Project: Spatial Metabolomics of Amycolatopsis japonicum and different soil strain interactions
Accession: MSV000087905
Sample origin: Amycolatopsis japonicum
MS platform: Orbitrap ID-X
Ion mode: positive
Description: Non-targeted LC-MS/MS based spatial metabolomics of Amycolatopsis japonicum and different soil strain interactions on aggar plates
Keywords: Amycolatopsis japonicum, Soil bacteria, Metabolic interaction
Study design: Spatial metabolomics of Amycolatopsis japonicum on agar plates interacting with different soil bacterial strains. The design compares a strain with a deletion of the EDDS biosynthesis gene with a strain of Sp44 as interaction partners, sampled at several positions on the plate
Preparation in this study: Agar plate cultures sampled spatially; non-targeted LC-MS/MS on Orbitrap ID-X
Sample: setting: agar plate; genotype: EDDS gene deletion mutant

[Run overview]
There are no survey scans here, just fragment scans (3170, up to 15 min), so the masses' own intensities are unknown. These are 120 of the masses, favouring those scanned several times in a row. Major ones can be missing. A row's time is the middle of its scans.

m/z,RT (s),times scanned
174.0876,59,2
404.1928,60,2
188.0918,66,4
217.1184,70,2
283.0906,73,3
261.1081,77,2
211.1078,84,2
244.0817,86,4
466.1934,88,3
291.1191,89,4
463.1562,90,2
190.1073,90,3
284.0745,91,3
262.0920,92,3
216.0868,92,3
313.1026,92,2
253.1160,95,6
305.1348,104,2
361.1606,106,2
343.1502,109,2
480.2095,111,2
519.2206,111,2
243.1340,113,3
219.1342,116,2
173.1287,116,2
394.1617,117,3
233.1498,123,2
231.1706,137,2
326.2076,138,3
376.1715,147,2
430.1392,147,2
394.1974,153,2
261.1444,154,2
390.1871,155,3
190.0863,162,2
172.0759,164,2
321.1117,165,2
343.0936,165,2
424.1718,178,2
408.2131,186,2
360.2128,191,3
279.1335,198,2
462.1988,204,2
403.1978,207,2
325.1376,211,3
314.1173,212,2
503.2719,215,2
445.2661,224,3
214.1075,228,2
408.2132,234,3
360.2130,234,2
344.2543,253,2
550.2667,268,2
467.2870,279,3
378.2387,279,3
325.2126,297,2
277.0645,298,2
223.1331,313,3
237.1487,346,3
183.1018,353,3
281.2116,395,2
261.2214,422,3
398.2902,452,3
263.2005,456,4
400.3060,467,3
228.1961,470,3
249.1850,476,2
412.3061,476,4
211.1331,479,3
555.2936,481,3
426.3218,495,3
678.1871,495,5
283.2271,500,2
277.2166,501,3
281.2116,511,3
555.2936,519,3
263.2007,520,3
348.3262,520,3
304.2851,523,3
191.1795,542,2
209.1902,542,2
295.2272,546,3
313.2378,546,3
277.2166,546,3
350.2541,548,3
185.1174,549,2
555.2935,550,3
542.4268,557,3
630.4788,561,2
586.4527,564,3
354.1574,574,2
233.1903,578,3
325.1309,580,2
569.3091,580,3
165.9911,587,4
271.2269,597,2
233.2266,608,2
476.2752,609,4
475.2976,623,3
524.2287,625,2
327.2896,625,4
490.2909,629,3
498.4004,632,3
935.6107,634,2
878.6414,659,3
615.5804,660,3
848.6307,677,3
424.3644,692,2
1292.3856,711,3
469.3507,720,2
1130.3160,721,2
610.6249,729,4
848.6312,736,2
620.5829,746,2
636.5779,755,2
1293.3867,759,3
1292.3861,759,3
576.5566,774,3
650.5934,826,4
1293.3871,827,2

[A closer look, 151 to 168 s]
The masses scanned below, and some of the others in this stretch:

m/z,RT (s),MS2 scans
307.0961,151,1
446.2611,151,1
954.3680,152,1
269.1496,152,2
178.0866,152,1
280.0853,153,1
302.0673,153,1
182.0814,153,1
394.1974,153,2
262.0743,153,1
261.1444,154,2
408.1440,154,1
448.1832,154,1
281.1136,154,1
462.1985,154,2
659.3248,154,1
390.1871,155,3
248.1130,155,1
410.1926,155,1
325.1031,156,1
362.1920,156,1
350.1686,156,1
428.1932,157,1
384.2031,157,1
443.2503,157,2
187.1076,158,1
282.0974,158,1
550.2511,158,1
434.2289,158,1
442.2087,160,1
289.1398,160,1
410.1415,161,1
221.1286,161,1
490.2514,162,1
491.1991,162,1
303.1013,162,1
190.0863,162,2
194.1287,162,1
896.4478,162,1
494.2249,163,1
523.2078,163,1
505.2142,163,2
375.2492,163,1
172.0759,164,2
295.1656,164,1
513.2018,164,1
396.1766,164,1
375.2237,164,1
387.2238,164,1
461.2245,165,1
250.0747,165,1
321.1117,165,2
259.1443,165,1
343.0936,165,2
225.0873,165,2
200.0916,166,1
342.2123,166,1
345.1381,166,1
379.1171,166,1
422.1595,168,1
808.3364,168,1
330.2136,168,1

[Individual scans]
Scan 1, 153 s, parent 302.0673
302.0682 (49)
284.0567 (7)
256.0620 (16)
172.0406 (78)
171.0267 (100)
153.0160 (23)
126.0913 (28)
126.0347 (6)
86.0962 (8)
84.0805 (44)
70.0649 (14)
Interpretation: Tentative composition C10H17NNaO6S+.
Fragment ions: m/z 302.0682 precursor; m/z 284.0567 C10H15NNaO5S+ (H2O lost); m/z 256.0620 C9H15NNaO4S+ (CH2O2 lost); m/z 172.0406 C5H11NNaO2S+; m/z 171.0267 C5H8NaO5+; m/z 153.0160 C5H6NaO4+; m/z 126.0913 C7H12NO+; m/z 126.0347 C4H9NNaS+; m/z 86.0962 C5H12N+; m/z 84.0805 C5H10N+; m/z 70.0649 C4H8N+

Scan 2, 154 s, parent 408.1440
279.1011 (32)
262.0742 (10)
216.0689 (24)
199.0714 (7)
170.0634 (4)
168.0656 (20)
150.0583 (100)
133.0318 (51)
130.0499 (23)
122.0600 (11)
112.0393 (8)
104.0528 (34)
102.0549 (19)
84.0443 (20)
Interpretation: Tentatively gamma-Glutamyl-gamma-glutamyl-methionine, CSCCC(NC(=O)CCC(NC(=O)CCC(N)C(=O)O)C(=O)O)C(=O)O (C15H25N3O8S, [M+H]+). Likely class: Carboxylic acids and derivatives.
Possible structures for C15H25N3O8S [M+H]+ (probability): gamma-Glutamyl-gamma-glutamyl-methionine, CSCCC(NC(=O)CCC(NC(=O)CCC(N)C(=O)O)C(=O)O)C(=O)O 53%; not listed 47%
Fragment ions: m/z 279.1011 C10H19N2O5S+; m/z 262.0742 C10H16NO5S+; m/z 216.0689 C9H14NO3S+; m/z 199.0714 C8H11N2O4+; m/z 170.0634 C8H12NOS+; m/z 168.0656 C8H10NO3+; m/z 150.0583 C5H12NO2S+; m/z 133.0318 C5H9O2S+; m/z 130.0499 C5H8NO3+; m/z 122.0600 C7H8NO+; m/z 112.0393 C5H6NO2+; m/z 104.0528 C4H10NS+; m/z 102.0549 C4H8NO2+; m/z 84.0443 C4H6NO+

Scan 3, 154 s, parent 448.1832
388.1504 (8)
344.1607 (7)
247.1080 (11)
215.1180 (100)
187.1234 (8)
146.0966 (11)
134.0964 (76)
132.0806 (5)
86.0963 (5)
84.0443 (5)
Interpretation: Small ions: 146.0966 C10H12N+, 134.0964 C9H12N+. No formula scored well. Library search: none.

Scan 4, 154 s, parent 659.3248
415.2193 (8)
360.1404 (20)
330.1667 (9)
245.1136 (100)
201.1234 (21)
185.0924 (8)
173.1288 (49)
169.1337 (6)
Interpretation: Small ions: 173.1288 C8H17N2O2+, 169.1337 C9H17N2O+. No formula scored well. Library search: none.

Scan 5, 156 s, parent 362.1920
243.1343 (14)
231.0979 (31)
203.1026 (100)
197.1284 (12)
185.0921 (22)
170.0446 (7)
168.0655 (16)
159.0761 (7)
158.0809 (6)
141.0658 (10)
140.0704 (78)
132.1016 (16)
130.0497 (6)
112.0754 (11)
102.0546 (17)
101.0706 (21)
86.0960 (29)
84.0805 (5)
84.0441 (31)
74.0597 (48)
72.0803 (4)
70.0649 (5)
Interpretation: Ion C15H28N3O7+, likely [M+H]+ of C15H27N3O7; structure open. Likely class: Polypeptides.
Possible structures for C15H27N3O7 [M+H]+ (probability): Thr-Glu-Leu, CC(C)CC(NC(=O)C(CCC(=O)O)NC(=O)C(N)C(C)O)C(=O)O 25%; Thr-Glu-Ile, CCC(C)C(NC(=O)C(CCC(=O)O)NC(=O)C(N)C(C)O)C(=O)O 9%; not listed 66%
Fragment ions: m/z 243.1343 C11H19N2O4+; m/z 231.0979 C9H15N2O5+; m/z 203.1026 C8H15N2O4+; m/z 197.1284 C10H17N2O2+; m/z 185.0921 C8H13N2O3+; m/z 170.0446 C7H8NO4+; m/z 168.0655 C8H10NO3+; m/z 159.0761 C6H11N2O3+; m/z 158.0809 C7H12NO3+; m/z 141.0658 C6H9N2O2+; m/z 140.0704 C7H10NO2+; m/z 132.1016 C6H14NO2+; m/z 130.0497 C5H8NO3+; m/z 112.0754 C6H10NO+; m/z 102.0546 C4H8NO2+; m/z 101.0706 C4H9N2O+; m/z 86.0960 C5H12N+; m/z 84.0805 C5H10N+; m/z 84.0441 C4H6NO+; m/z 74.0597 C3H8NO+; m/z 72.0803 C4H10N+; m/z 70.0649 C4H8N+

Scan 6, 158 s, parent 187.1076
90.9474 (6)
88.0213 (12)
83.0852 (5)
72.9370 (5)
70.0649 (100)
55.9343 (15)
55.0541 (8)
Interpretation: Ion C8H15N2O3+, likely [M+H]+ of C8H14N2O3; structure open. Likely class: Carboxylic acids and derivatives.
Possible structures for C8H14N2O3 [M+H]+ (probability): H-pro-ala-oh, CC(NC(=O)C1CCCN1)C(=O)O 26%; not listed 74%
Fragment ions: m/z 83.0852 C6H11+; m/z 70.0649 C4H8N+; m/z 55.0541 C4H7+

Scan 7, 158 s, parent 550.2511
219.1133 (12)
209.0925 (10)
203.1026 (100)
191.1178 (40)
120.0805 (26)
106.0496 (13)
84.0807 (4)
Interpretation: Ion C25H36N5O9+, likely [M+H]+ of C25H35N5O9; structure open. Likely class: Polypeptides.
Possible structures for C25H35N5O9 [M+H]+ (probability): CC(N)C(=O)NC(Cc1ccccc1)C(=O)NC(CCC(=O)O)C(=O)N1CCCC1C(=O)NC(CO)C(=O)O (in silico) 15%; CC(NC(=O)C(N)Cc1ccccc1)C(=O)NC(CCC(=O)O)C(=O)N1CCCC1C(=O)NC(CO)C(=O)O (in silico) 3%; not listed 82%
Fragment ions: m/z 219.1133 C12H15N2O2+; m/z 209.0925 C10H13N2O3+; m/z 203.1026 C8H15N2O4+; m/z 191.1178 C11H15N2O+; m/z 120.0805 C8H10N+; m/z 106.0496 C3H8NO3+; m/z 84.0807 C5H10N+

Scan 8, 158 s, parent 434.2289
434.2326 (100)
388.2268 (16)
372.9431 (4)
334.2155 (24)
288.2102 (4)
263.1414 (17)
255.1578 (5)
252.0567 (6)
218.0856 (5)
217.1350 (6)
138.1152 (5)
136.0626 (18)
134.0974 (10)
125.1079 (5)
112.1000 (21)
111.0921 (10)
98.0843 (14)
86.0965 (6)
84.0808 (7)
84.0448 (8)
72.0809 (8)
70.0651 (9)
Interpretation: Small ions: 111.0921 C6H11N2+, 86.0965 C5H12N+, 84.0808 C5H10N+, 84.0448 C4H6NO+, 72.0809 C4H10N+, 70.0651 C4H8N+. Commonly read as 86.0965 (leucine or isoleucine immonium), 84.0808 (lysine or pipecolate immonium), 84.0448 (glutamate or glutamine fragment), though other structures fit. No formula scored well. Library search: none.

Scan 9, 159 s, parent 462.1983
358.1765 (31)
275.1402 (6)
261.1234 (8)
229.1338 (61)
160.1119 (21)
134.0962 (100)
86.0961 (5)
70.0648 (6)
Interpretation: Ion C21H28N5O7+, likely [M+H]+ of C21H27N5O7; structure open. This scan alone may not settle the call.
Possible structures for C21H27N5O7 [M+H]+ (probability): CC(N)C(=O)NC(Cc1c[nH]c2ccccc12)C(=O)NCC(=O)NC(CCC(=O)O)C(=O)O (in silico) 11%; not listed 89%
Fragment ions: m/z 358.1765 C19H24N3O4+; m/z 261.1234 C14H17N2O3+; m/z 229.1338 C14H17N2O+; m/z 160.1119 C11H14N+; m/z 134.0962 C9H12N+; m/z 86.0961 C5H12N+; m/z 70.0648 C4H8N+

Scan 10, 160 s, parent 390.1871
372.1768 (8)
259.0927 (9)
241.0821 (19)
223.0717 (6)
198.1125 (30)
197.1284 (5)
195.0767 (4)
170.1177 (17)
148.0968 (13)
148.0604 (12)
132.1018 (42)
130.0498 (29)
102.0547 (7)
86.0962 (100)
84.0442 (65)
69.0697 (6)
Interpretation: Ion C16H28N3O8+, likely [M+H]+ of C16H27N3O8; structure open. Likely class: Carboxylic acids and derivatives.
Fragment ions: m/z 372.1768 C16H26N3O7+ (H2O lost); m/z 259.0927 C10H15N2O6+; m/z 241.0821 C10H13N2O5+; m/z 198.1125 C10H16NO3+; m/z 197.1284 C10H17N2O2+; m/z 195.0767 C9H11N2O3+; m/z 170.1177 C9H16NO2+; m/z 148.0968 C6H14NO3+; m/z 148.0604 C5H10NO4+; m/z 132.1018 C6H14NO2+; m/z 130.0498 C5H8NO3+; m/z 102.0547 C4H8NO2+; m/z 86.0962 C5H12N+; m/z 84.0442 C4H6NO+; m/z 69.0697 C5H9+

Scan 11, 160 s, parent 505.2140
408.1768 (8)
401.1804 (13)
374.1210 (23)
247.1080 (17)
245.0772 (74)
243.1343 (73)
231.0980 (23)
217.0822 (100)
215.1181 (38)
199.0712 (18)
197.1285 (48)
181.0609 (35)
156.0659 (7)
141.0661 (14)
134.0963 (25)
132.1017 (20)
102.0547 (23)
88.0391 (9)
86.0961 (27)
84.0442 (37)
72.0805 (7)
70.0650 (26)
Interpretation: Ion C20H33N4O11+, likely [M+H]+ of C20H32N4O11; structure open. Likely class: Polypeptides.
Possible structures for C20H32N4O11 [M+H]+ (probability): CC(C)CC(NC(=O)C(CCC(=O)O)NC(=O)C(CCC(=O)O)NC(=O)C(N)CC(=O)O)C(=O)O (in silico) 8%; CCC(C)C(NC(=O)C(CCC(=O)O)NC(=O)C(CCC(=O)O)NC(=O)C(N)CC(=O)O)C(=O)O (in silico) 4%; not listed 88%
Fragment ions: m/z 408.1768 C19H26N3O7+; m/z 247.1080 C13H15N2O3+; m/z 245.0772 C9H13N2O6+; m/z 243.1343 C11H19N2O4+; m/z 231.0980 C9H15N2O5+; m/z 217.0822 C8H13N2O5+; m/z 215.1181 C13H15N2O+; m/z 199.0712 C8H11N2O4+; m/z 197.1285 C10H17N2O2+; m/z 181.0609 C8H9N2O3+; m/z 156.0659 C7H10NO3+; m/z 141.0661 C6H9N2O2+; m/z 134.0963 C9H12N+; m/z 132.1017 C6H14NO2+; m/z 102.0547 C4H8NO2+; m/z 88.0391 C3H6NO2+; m/z 86.0961 C5H12N+; m/z 84.0442 C4H6NO+; m/z 72.0805 C4H10N+; m/z 70.0650 C4H8N+

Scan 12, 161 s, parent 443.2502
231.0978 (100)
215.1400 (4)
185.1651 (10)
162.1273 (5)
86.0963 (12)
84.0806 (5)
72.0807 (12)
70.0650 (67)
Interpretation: Ion C20H35N4O7+, likely [M+H]+ of C20H34N4O7; structure open.
Possible structures for C20H34N4O7 [M+H]+ (probability): CCC(C)C(N)C(=O)NC(C(=O)N1CCCC1C(=O)NC(CC(=O)O)C(=O)O)C(C)C (in silico) 8%; CCC(C)C(NC(=O)C(N)C(C)C)C(=O)N1CCCC1C(=O)NC(CC(=O)O)C(=O)O (in silico) 3%; not listed 89%
Fragment ions: m/z 231.0978 C9H15N2O5+; m/z 185.1651 C10H21N2O+; m/z 162.1273 C11H16N+; m/z 86.0963 C5H12N+; m/z 84.0806 C5H10N+; m/z 72.0807 C4H10N+; m/z 70.0650 C4H8N+

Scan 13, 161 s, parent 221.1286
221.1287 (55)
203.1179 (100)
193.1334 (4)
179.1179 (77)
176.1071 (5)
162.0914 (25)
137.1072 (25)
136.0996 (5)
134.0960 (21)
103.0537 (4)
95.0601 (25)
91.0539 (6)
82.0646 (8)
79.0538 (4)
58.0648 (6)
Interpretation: Ion C12H17N2O2+, likely [M+H]+ of C12H16N2O2; structure open.
Fragment ions: m/z 221.1287 precursor; m/z 203.1179 C12H15N2O+ (H2O lost); m/z 193.1334 C11H17N2O+ (CO lost); m/z 179.1179 C10H15N2O+ (C2H2O lost); m/z 176.1071 C11H14NO+ (CH3NO lost); m/z 162.0914 C10H12NO+ (C2H5NO lost); m/z 137.1072 C8H13N2+ (C4H4O2 lost); m/z 134.0960 C9H12N+ (C3H5NO2 lost); m/z 103.0537 C8H7+; m/z 95.0601 C5H7N2+; m/z 91.0539 C7H7+; m/z 82.0646 C5H8N+; m/z 79.0538 C6H7+; m/z 58.0648 C3H8N+

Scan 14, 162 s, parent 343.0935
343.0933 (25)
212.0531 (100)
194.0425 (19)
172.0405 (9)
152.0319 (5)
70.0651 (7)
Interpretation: Ion C12H20N2NaO6S+, likely [M+Na]+ of C12H20N2O6S; structure open. Likely class: Carboxylic acids and derivatives.
Possible structures for C12H20N2O6S [M+Na]+ (probability): CSCCC(NC(=O)CCC(NC(C)=O)C(=O)O)C(=O)O (in silico) 20%; CSCCC(NC(=O)C(CCC(=O)O)NC(C)=O)C(=O)O (in silico) 3%; not listed 77%
Fragment ions: m/z 343.0933 precursor; m/z 212.0531 C7H11NNaO5+; m/z 194.0425 C7H9NNaO4+; m/z 172.0405 C5H11NNaO2S+; m/z 152.0319 C5H7NNaO3+; m/z 70.0651 C4H8N+

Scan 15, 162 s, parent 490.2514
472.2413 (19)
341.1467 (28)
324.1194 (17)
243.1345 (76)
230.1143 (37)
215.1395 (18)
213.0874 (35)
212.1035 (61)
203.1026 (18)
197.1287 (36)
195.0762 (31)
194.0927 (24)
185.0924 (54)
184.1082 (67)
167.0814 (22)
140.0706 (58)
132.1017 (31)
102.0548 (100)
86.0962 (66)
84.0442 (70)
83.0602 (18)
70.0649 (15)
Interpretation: Ion C20H36N5O9+, likely [M+H]+ of C20H35N5O9; structure open.
Fragment ions: m/z 472.2413 C20H34N5O8+ (H2O lost); m/z 324.1194 C16H20O7+•; m/z 243.1345 C11H19N2O4+; m/z 215.1395 C10H19N2O3+; m/z 213.0874 C9H13N2O4+; m/z 212.1035 C9H14N3O3+; m/z 203.1026 C8H15N2O4+; m/z 197.1287 C10H17N2O2+; m/z 195.0762 C9H11N2O3+; m/z 194.0927 C9H12N3O2+; m/z 185.0924 C8H13N2O3+; m/z 184.1082 C8H14N3O2+; m/z 167.0814 C8H11N2O2+; m/z 140.0706 C7H10NO2+; m/z 132.1017 C6H14NO2+; m/z 102.0548 C4H8NO2+; m/z 86.0962 C5H12N+; m/z 84.0442 C4H6NO+; m/z 83.0602 C4H7N2+; m/z 70.0649 C4H8N+

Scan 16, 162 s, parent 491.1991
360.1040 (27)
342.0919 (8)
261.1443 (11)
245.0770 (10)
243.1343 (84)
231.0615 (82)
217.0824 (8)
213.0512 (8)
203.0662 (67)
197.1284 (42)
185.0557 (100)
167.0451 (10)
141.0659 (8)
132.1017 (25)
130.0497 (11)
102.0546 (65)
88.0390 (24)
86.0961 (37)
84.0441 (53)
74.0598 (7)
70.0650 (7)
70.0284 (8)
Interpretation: Ion C19H31N4O11+, likely [M+H]+ of C19H30N4O11; structure open. Likely class: Polypeptides.
Possible structures for C19H30N4O11 [M+H]+ (probability): CC(C)CC(NC(=O)C(CCC(=O)O)NC(=O)C(CC(=O)O)NC(=O)C(N)CC(=O)O)C(=O)O (in silico) 7%; CCC(C)C(NC(=O)C(CCC(=O)O)NC(=O)C(CC(=O)O)NC(=O)C(N)CC(=O)O)C(=O)O (in silico) 5%; not listed 88%
Fragment ions: m/z 360.1040 C13H18N3O9+; m/z 342.0919 C13H16N3O8+; m/z 261.1443 C11H21N2O5+; m/z 245.0770 C9H13N2O6+; m/z 243.1343 C11H19N2O4+; m/z 231.0615 C8H11N2O6+; m/z 217.0824 C8H13N2O5+; m/z 213.0512 C8H9N2O5+; m/z 203.0662 C7H11N2O5+; m/z 197.1284 C10H17N2O2+; m/z 185.0557 C7H9N2O4+; m/z 167.0451 C7H7N2O3+; m/z 141.0659 C6H9N2O2+; m/z 132.1017 C6H14NO2+; m/z 130.0497 C5H8NO3+; m/z 102.0546 C4H8NO2+; m/z 88.0390 C3H6NO2+; m/z 86.0961 C5H12N+; m/z 84.0441 C4H6NO+; m/z 74.0598 C3H8NO+; m/z 70.0650 C4H8N+; m/z 70.0284 C3H4NO+

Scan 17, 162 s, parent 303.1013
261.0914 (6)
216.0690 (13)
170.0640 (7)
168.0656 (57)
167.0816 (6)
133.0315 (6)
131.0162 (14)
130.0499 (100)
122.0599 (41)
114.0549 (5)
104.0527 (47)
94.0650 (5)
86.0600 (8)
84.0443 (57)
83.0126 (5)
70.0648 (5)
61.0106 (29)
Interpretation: Composition C12H19N2O5S+; not identified further. Likely class: Carboxylic acids and derivatives.
Fragment ions: m/z 216.0690 C9H14NO3S+ (C3H5NO2 lost); m/z 170.0640 C8H12NOS+; m/z 168.0656 C8H10NO3+; m/z 167.0816 C8H11N2O2+; m/z 133.0315 C5H9O2S+; m/z 131.0162 C5H7O2S+; m/z 130.0499 C5H8NO3+; m/z 122.0599 C7H8NO+; m/z 114.0549 C5H8NO2+; m/z 104.0527 C4H10NS+; m/z 94.0650 C6H8N+; m/z 86.0600 C4H8NO+; m/z 84.0443 C4H6NO+; m/z 83.0126 C4H3O2+; m/z 70.0648 C4H8N+; m/z 61.0106 C2H5S+

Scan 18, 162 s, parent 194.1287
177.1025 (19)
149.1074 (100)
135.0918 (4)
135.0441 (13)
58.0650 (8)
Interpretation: Composition C10H16N3O+; not identified further.
Fragment ions: m/z 177.1025 C10H13N2O+ (NH3 lost); m/z 149.1074 C9H13N2+ (CH3NO lost); m/z 135.0918 C8H11N2+ (C2H5NO lost); m/z 58.0650 C3H8N+

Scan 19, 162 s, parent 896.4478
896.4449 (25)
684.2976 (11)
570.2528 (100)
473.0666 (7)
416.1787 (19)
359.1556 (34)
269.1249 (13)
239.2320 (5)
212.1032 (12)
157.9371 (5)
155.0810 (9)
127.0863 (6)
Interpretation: Small ions: 155.0810 C7H11N2O2+, 127.0863 C6H11N2O+. No formula scored well. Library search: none.

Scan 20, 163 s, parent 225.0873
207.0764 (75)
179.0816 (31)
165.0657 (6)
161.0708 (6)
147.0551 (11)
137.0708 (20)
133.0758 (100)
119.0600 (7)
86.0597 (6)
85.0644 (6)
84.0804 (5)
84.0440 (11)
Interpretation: Ion C10H13N2O4+, likely [M+H]+ of C10H12N2O4; structure open.
Possible structures for C10H12N2O4 [M+H]+ (probability): 3-[5-(2-carboxyethyl)pyrazin-2-yl]propanoic acid, O=C(O)CCc1cnc(CCC(=O)O)cn1 28%; not listed 72%
Fragment ions: m/z 207.0764 C10H11N2O3+ (H2O lost); m/z 179.0816 C9H11N2O2+ (CH2O2 lost); m/z 165.0657 C8H9N2O2+ (C2H4O2 lost); m/z 161.0708 C9H9N2O+ (CH2O2 + H2O lost); m/z 147.0551 C8H7N2O+ (C2H6O3 lost); m/z 137.0708 C7H9N2O+ (C3H4O3 lost); m/z 133.0758 C8H9N2+ (C2H4O4 lost); m/z 119.0600 C7H7N2+; m/z 86.0597 C4H8NO+; m/z 85.0644 C5H9O+; m/z 84.0804 C5H10N+; m/z 84.0440 C4H6NO+

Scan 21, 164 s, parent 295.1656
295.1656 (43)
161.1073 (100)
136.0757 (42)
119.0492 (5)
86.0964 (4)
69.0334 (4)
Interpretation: Ion C15H23N2O4+, likely [M+H]+ of C15H22N2O4; structure open.
Possible structures for C15H22N2O4 [M+H]+ (probability): Cc1cc2nc(C)n(CC(O)C(O)C(O)CO)c2cc1C (in silico) 16%; not listed 84%
Fragment ions: m/z 295.1656 precursor; m/z 161.1073 C10H13N2+; m/z 136.0757 C8H10NO+; m/z 119.0492 C8H7O+; m/z 86.0964 C5H12N+; m/z 69.0334 C4H5O+

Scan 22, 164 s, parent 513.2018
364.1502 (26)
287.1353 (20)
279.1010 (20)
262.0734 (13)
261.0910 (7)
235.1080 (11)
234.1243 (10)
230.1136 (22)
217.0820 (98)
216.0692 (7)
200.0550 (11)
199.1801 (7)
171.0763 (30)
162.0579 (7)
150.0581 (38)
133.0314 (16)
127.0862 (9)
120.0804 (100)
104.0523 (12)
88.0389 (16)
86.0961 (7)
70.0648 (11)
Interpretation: Ion C22H33N4O8S+, likely [M+H]+ of C22H32N4O8S; structure open. Likely class: Carboxylic acids and derivatives.
Possible structures for C22H32N4O8S [M+H]+ (probability): CSCCC(NC(=O)CCC(NCC(NC(=O)C(N)Cc1ccccc1)C(=O)O)C(=O)O)C(=O)O (in silico) 9%; CSCCC(NC(=O)CCC(NC(=O)C(CO)NC(=O)C(N)Cc1ccccc1)C(=O)O)C(=O)O (in silico) 3%; not listed 88%
Fragment ions: m/z 364.1502 C17H22N3O6+; m/z 287.1353 C11H19N4O5+; m/z 235.1080 C12H15N2O3+; m/z 234.1243 C12H16N3O2+; m/z 230.1136 C9H16N3O4+; m/z 217.0820 C8H13N2O5+; m/z 216.0692 C9H14NO3S+; m/z 200.0550 C8H10NO5+; m/z 199.1801 C11H23N2O+; m/z 171.0763 C7H11N2O3+; m/z 162.0579 C6H12NO2S+; m/z 150.0581 C5H12NO2S+; m/z 133.0314 C5H9O2S+; m/z 127.0862 C6H11N2O+; m/z 120.0804 C8H10N+; m/z 104.0523 C4H10NS+; m/z 88.0389 C3H6NO2+; m/z 86.0961 C5H12N+; m/z 70.0648 C4H8N+

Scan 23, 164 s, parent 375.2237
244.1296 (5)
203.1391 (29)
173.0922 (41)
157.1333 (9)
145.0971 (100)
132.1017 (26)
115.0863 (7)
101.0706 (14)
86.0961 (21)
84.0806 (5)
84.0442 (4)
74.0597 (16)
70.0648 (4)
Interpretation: Ion C16H31N4O6+, likely [M+H]+ of C16H30N4O6; structure open. Likely class: Polypeptides.
Possible structures for C16H30N4O6 [M+H]+ (probability): CC(C)CC(NC(=O)C(C)NC(=O)C(C)NC(=O)C(N)C(C)O)C(=O)O (in silico) 7%; CCC(C)C(NC(=O)C(C)NC(=O)C(C)NC(=O)C(N)C(C)O)C(=O)O (in silico) 4%; CC(C)CC(NC(=O)C(C)NC(=O)C(N)C(C)O)C(=O)NC(C)C(=O)O 3%; not listed 86%
Fragment ions: m/z 244.1296 C10H18N3O4+; m/z 203.1391 C9H19N2O3+; m/z 173.0922 C7H13N2O3+; m/z 157.1333 C8H17N2O+; m/z 145.0971 C6H13N2O2+; m/z 132.1017 C6H14NO2+; m/z 115.0863 C5H11N2O+; m/z 101.0706 C4H9N2O+; m/z 86.0961 C5H12N+; m/z 84.0806 C5H10N+; m/z 84.0442 C4H6NO+; m/z 74.0597 C3H8NO+; m/z 70.0648 C4H8N+

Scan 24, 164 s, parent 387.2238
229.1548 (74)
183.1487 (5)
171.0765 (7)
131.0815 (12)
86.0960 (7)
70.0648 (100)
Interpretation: Ion C17H31N4O6+, likely [M+H]+ of C17H30N4O6; structure open. Likely class: Polypeptides.
Possible structures for C17H30N4O6 [M+H]+ (probability): CCC(C)C(NC(=O)C1CCCN1C(=O)CNC(=O)C(N)C(C)O)C(=O)O (in silico) 8%; CC(C)CC(NC(=O)C1CCCN1C(=O)CNC(=O)C(N)C(C)O)C(=O)O (in silico) 5%; not listed 87%
Fragment ions: m/z 229.1548 C11H21N2O3+; m/z 183.1487 C10H19N2O+; m/z 171.0765 C7H11N2O3+; m/z 131.0815 C5H11N2O2+; m/z 86.0960 C5H12N+; m/z 70.0648 C4H8N+

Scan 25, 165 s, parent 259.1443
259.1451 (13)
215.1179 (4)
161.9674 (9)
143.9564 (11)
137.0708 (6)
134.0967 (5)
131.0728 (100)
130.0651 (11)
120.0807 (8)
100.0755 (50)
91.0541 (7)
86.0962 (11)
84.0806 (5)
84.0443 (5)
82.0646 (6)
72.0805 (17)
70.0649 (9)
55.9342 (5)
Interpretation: Composition C15H19N2O2+; not identified further.
Fragment ions: m/z 259.1451 precursor; m/z 215.1179 C13H15N2O+ (C2H4O lost); m/z 137.0708 C7H9N2O+; m/z 134.0967 C9H12N+; m/z 131.0728 C9H9N+•; m/z 130.0651 C9H8N+; m/z 120.0807 C8H10N+; m/z 100.0755 C5H10NO+; m/z 91.0541 C7H7+; m/z 86.0962 C5H12N+; m/z 84.0806 C5H10N+; m/z 84.0443 C4H6NO+; m/z 82.0646 C5H8N+; m/z 72.0805 C4H10N+; m/z 70.0649 C4H8N+

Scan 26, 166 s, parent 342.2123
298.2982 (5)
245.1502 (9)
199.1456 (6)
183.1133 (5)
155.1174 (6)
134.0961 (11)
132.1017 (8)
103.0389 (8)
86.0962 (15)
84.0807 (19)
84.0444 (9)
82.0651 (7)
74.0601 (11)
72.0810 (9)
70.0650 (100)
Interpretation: Tentative composition C15H28N5O4+.
Fragment ions: m/z 245.1502 C11H21N2O4+ (C4H7N3 lost); m/z 183.1133 C9H15N2O2+; m/z 155.1174 C8H15N2O+; m/z 134.0961 C9H12N+; m/z 132.1017 C6H14NO2+; m/z 103.0389 C4H7O3+; m/z 86.0962 C5H12N+; m/z 84.0807 C5H10N+; m/z 84.0444 C4H6NO+; m/z 82.0651 C5H8N+; m/z 74.0601 C3H8NO+; m/z 72.0810 C4H10N+; m/z 70.0650 C4H8N+

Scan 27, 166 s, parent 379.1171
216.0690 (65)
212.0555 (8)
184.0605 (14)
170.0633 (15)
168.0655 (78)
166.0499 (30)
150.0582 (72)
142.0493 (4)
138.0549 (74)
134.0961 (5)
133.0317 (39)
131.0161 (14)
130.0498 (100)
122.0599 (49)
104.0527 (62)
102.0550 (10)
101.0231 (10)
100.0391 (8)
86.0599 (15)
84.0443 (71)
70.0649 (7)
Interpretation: Ion C14H23N2O8S+, likely [M+H]+ of C14H22N2O8S; structure open. Likely class: Carboxylic acids and derivatives.
Possible structures for C14H22N2O8S [M+H]+ (probability): CSCCC(NC(=O)CCC(NC(=O)CCC(=O)O)C(=O)O)C(=O)O (in silico) 21%; not listed 79%
Fragment ions: m/z 216.0690 C9H14NO3S+; m/z 212.0555 C9H10NO5+; m/z 184.0605 C8H10NO4+; m/z 170.0633 C8H12NOS+; m/z 168.0655 C8H10NO3+; m/z 166.0499 C8H8NO3+; m/z 150.0582 C5H12NO2S+; m/z 142.0493 C6H8NO3+; m/z 138.0549 C7H8NO2+; m/z 134.0961 C9H12N+; m/z 133.0317 C5H9O2S+; m/z 131.0161 C5H7O2S+; m/z 130.0498 C5H8NO3+; m/z 122.0599 C7H8NO+; m/z 104.0527 C4H10NS+; m/z 102.0550 C4H8NO2+; m/z 101.0231 C4H5O3+; m/z 100.0391 C4H6NO2+; m/z 86.0599 C4H8NO+; m/z 84.0443 C4H6NO+; m/z 70.0649 C4H8N+

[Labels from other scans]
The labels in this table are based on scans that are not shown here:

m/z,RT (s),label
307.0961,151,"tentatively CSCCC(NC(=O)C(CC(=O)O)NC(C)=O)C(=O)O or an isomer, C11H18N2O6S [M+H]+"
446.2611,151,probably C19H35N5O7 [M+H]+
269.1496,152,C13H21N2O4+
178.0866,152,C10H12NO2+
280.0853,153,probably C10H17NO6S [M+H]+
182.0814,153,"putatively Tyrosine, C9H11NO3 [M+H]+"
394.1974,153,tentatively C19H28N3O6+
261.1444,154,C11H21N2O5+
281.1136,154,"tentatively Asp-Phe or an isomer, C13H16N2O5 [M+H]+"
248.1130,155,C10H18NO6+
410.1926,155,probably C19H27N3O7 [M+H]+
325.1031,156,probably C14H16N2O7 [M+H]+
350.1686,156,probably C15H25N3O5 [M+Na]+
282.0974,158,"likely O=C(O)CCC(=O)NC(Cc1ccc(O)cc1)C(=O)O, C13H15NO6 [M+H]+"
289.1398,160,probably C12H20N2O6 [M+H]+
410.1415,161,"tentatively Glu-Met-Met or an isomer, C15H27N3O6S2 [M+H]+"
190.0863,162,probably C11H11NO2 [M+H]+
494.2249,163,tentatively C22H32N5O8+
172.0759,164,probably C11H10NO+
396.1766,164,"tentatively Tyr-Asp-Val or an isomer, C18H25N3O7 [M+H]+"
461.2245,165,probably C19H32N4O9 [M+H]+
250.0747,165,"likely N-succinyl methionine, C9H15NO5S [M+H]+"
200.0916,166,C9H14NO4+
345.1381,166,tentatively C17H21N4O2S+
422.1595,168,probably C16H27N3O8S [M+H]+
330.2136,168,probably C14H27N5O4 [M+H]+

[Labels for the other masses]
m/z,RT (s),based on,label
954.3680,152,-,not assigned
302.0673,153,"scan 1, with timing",probably [M+Na]+ of the molecule that gives 280.0853 (C10H17NO6S)
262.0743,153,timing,probably [M+H-H2O]+ of the molecule that gives 280.0853 (C10H17NO6S)
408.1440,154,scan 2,"tentatively gamma-Glutamyl-gamma-glutamyl-methionine, C15H25N3O8S [M+H]+"
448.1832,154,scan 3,not assigned
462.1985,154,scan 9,probably C21H27N5O7 [M+H]+
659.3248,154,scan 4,not assigned
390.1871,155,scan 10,probably C16H27N3O8 [M+H]+
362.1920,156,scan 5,probably C15H27N3O7 [M+H]+
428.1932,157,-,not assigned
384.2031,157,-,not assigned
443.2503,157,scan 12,probably C20H34N4O7 [M+H]+
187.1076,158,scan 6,probably C8H14N2O3 [M+H]+
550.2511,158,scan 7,probably C25H35N5O9 [M+H]+
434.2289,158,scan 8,not assigned
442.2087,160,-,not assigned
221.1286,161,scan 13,probably C12H16N2O2 [M+H]+
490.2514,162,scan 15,probably C20H35N5O9 [M+H]+
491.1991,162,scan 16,probably C19H30N4O11 [M+H]+
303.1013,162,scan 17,C12H19N2O5S+
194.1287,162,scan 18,C10H16N3O+
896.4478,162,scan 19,not assigned
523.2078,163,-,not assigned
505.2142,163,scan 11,probably C20H32N4O11 [M+H]+
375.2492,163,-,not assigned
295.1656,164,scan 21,probably C15H22N2O4 [M+H]+
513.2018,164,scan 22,probably C22H32N4O8S [M+H]+
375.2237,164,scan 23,probably C16H30N4O6 [M+H]+
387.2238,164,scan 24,probably C17H30N4O6 [M+H]+
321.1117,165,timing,probably [M+H]+ of the molecule that gives 343.0936 (C12H20N2O6S)
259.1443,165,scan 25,C15H19N2O2+
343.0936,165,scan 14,probably C12H20N2O6S [M+Na]+
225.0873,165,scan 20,probably C10H12N2O4 [M+H]+
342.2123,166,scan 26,tentatively C15H28N5O4+
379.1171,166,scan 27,probably C14H22N2O8S [M+H]+
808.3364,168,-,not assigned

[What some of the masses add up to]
- At 153 s, 3 masses probably come from one molecule, C10H17NO6S: 280.0853 [M+H]+, 302.0673 [M+Na]+ and 262.0743 [M+H-H2O]+.
- At 165 s, 2 masses probably come from one molecule, C12H20N2O6S: 343.0936 [M+Na]+ and 321.1117 [M+H]+.